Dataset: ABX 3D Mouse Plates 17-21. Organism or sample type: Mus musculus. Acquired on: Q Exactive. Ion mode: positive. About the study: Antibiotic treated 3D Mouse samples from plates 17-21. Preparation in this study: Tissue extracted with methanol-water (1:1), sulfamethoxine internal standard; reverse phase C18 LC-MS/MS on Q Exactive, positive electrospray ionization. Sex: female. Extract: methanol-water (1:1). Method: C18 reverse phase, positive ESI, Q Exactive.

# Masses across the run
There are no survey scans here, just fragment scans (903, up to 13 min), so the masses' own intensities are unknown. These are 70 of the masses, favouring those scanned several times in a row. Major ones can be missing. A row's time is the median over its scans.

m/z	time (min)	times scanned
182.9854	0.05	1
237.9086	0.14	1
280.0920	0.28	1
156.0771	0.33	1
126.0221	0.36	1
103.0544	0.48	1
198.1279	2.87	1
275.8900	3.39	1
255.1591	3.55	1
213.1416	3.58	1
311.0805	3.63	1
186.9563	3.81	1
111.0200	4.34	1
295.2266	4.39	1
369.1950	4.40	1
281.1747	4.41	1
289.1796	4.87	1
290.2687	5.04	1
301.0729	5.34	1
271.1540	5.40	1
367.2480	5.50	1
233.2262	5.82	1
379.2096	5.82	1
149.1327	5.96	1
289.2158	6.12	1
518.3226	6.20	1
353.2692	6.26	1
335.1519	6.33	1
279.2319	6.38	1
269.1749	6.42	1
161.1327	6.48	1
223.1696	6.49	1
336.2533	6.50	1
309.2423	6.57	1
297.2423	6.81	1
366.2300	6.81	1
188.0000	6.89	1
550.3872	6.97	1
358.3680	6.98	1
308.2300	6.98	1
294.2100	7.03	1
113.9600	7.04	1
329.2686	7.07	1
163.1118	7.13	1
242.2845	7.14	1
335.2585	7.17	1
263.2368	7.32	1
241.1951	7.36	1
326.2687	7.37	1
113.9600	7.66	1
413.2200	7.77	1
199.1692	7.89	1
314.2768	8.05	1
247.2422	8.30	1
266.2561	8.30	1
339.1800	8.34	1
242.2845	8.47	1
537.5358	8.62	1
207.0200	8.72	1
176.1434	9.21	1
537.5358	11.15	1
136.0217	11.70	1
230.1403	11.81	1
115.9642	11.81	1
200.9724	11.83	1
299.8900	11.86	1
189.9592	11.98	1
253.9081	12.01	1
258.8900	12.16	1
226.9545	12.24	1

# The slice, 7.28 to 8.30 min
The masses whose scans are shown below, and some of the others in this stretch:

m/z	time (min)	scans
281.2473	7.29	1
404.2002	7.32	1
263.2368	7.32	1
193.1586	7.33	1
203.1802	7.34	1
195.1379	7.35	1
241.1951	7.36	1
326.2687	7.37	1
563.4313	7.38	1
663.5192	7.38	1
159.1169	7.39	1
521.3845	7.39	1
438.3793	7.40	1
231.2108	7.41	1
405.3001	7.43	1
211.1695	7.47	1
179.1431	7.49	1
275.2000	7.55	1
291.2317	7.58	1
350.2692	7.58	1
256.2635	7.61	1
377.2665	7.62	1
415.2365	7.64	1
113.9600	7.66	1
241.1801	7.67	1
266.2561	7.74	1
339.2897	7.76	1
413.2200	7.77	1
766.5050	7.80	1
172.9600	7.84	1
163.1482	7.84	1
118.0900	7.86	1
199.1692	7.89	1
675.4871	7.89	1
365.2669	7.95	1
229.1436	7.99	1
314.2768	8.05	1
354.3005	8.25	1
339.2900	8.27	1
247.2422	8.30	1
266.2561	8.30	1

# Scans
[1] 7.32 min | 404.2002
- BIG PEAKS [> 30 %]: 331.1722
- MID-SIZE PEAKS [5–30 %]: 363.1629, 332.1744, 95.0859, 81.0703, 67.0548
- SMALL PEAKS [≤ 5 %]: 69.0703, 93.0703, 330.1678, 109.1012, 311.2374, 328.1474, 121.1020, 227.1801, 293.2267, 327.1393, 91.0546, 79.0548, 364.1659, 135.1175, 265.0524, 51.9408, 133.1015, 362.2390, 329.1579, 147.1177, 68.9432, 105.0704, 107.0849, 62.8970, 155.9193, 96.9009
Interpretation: By mass alone: 95.0859 C7H11+, 81.0703 C6H9+, 67.0548 C5H7+. No formula scored well. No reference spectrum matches.

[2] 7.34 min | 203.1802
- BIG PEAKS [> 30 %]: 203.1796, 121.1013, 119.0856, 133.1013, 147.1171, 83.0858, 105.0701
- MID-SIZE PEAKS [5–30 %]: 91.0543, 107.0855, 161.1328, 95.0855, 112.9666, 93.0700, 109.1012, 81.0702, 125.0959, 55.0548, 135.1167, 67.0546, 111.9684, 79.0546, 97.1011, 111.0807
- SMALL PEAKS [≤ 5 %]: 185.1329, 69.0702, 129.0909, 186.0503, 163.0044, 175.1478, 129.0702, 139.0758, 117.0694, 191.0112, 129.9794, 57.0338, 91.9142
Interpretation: Ion formula C15H23+; adduct and structure open. Estimated probability 1.00.

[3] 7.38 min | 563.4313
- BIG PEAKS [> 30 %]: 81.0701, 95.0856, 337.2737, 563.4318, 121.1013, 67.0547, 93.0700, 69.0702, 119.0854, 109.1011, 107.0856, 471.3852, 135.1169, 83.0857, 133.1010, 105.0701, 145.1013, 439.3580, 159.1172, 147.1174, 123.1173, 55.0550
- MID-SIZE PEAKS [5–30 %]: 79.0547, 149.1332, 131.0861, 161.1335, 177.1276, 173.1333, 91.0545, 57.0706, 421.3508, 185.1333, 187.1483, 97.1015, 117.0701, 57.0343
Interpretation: Best ion formula, uncertain: C34H59O6+. Estimated probability 0.74.

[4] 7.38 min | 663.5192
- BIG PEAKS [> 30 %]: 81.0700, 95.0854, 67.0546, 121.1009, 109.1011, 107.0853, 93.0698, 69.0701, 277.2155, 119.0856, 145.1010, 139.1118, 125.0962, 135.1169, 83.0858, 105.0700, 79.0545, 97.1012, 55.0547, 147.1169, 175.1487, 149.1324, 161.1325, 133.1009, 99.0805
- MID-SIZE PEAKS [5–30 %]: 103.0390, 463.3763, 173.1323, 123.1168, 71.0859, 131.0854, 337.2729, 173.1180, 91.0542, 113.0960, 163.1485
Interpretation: Tentative formulas, best first: C40H71O7+, score 0.86. The first would be C40H70O7 as [M+H]+. If C40H71O7+: fragment formulas: 95.0854 C7H11+, 81.0700 C6H9+. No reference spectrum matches.

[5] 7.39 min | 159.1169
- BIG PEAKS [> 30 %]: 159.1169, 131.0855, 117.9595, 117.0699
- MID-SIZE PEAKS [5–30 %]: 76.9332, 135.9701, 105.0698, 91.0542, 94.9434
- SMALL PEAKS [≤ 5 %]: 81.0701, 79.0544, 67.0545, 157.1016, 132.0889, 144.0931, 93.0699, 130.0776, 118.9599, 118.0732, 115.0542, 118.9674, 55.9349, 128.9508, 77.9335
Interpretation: Ion formula C12H15+; adduct and structure open. Estimated probability 0.96.

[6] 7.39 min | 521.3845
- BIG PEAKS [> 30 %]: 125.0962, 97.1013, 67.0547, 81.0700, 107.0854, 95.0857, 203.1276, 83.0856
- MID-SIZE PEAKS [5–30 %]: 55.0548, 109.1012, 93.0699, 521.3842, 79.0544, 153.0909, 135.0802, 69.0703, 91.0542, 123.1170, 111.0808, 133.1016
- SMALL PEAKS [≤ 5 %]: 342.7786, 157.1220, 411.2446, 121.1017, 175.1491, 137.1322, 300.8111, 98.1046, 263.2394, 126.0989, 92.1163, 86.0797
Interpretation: Level 4: C31H52O6 | [M+H]+.

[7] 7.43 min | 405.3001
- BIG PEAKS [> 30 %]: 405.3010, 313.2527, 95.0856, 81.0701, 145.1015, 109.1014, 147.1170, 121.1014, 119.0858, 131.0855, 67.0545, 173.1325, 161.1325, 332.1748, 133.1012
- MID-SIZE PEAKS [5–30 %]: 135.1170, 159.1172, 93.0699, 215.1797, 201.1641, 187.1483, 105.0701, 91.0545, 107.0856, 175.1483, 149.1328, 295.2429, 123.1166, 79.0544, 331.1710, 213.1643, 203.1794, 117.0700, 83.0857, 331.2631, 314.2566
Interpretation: Fragments: 313.2527 C22H33O+, 145.1015 C11H13+, 95.0856 C7H11+, 81.0701 C6H9+. Ion formula C25H41O4+; adduct and structure open. Estimated probability 1.00.

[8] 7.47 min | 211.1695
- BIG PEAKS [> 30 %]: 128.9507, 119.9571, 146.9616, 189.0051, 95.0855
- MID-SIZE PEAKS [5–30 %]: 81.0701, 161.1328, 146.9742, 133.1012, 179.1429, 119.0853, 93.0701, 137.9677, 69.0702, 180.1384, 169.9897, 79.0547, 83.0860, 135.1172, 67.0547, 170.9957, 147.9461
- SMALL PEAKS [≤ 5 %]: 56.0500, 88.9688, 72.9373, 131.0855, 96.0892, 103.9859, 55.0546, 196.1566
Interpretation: Likely inorganic or metal-containing ion. Estimated probability 0.80.

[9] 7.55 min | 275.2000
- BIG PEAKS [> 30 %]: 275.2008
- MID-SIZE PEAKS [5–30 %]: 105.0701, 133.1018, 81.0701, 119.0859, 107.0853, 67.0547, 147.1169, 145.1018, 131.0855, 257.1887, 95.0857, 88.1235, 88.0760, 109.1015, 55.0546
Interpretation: Losses from the precursor: H2O to 257.1887. Best ion formula, uncertain: C18H27O2+. This scan alone may not settle the call. Estimated probability 0.76.

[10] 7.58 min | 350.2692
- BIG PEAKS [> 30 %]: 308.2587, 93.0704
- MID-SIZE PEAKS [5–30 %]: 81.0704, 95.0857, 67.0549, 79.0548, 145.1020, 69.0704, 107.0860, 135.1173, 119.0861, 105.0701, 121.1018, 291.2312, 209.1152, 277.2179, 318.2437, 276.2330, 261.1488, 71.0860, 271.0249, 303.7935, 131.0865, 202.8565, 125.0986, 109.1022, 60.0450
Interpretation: Peaks explained: 308.2587 C19H34NO2+, 95.0857 C7H11+, 93.0704 C7H9+, 81.0704 C6H9+, 79.0548 C6H7+, 67.0549 C5H7+. Ion formula C21H36NO3+; adduct and structure open. Estimated probability 1.00.

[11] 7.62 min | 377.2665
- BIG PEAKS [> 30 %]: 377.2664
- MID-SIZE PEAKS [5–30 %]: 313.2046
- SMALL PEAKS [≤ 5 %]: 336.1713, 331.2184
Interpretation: Ion formula C21H38NaO4+; adduct and structure open. Another ion of the same compound would help confirm this.

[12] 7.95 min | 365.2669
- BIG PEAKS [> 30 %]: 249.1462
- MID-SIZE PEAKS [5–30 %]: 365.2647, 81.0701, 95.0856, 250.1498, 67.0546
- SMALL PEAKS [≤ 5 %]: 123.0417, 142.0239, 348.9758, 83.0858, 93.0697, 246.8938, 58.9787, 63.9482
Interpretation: By mass alone: 95.0856 C7H11+, 81.0701 C6H9+, 67.0546 C5H7+. Tentative formulas, best first: C20H38NaO4+, score 0.11. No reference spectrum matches.

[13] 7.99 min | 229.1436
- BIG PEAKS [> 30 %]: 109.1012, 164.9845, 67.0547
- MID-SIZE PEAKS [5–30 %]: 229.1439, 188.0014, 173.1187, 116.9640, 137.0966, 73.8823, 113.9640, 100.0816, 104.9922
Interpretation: Fragment formulas: 109.1012 C8H13+, 67.0547 C5H7+. Best ion formula, uncertain: C12H21O4+. Estimated probability 0.75.
Chance of each structure for C12H20O4 [M+H]+: COC(=O)C1CCC(C)(C(=O)OC)C1(C)C: 0.11; dimethyl (E)-3,7-dimethyloct-2-enedioate, COC(=O)C=C(C)CCCC(C)C(=O)OC: 0.07; other: 0.82

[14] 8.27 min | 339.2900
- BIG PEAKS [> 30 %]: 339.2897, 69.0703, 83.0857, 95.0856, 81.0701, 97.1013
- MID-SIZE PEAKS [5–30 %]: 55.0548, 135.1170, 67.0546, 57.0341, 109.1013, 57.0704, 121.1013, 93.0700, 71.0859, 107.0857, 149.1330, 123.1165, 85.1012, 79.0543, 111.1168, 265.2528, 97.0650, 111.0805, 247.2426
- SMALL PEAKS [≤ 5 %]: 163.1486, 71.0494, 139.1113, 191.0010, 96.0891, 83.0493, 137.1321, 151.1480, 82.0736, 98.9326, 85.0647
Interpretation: Assigned product ions: 95.0856 C7H11+, 83.0857 C6H11+, 69.0703 C5H9+. Likely formula C21H40O4 ([M+H-H2O]+, ion C21H39O3+). Estimated probability 0.98. Likely class: Glycerolipids.

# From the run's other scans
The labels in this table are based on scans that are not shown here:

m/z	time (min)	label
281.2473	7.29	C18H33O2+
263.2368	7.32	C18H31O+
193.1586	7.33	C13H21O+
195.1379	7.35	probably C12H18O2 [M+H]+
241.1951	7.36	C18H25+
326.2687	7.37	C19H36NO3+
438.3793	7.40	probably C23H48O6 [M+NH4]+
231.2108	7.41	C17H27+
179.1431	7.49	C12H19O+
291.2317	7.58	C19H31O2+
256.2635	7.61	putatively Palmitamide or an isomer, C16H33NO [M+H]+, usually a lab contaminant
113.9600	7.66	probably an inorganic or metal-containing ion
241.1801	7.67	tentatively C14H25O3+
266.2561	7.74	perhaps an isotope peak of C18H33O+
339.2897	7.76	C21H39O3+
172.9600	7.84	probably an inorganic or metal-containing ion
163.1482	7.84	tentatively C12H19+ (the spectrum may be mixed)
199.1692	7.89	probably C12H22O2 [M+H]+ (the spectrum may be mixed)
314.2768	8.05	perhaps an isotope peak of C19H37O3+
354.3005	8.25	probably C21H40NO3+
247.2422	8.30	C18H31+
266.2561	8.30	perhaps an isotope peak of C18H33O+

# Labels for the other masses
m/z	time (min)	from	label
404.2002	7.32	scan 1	not assigned
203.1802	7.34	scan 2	C15H23+
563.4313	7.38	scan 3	tentatively C34H59O6+
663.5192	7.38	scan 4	not assigned
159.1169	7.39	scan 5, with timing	probably [M+H-2H2O]+ of the molecule that gives 195.1379 (C12H18O2)
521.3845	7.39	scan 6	probably C31H52O6 [M+H]+
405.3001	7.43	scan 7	C25H41O4+
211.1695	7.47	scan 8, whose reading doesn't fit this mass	not assigned
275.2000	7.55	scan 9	tentatively C18H27O2+
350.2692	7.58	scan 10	C21H36NO3+
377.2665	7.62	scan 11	probably C21H38NaO4+
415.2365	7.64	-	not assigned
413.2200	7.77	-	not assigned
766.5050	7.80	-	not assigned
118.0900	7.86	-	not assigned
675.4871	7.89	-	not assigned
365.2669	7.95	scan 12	not assigned
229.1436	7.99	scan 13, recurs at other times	tentatively C12H21O4+ (perhaps background, or a peak's tail)
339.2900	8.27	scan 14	probably C21H40O4 [M+H-H2O]+

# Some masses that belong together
- At 7.35 min, 2 masses probably come from one molecule, C12H18O2: 195.1379 [M+H]+ and 159.1169 [M+H-2H2O]+.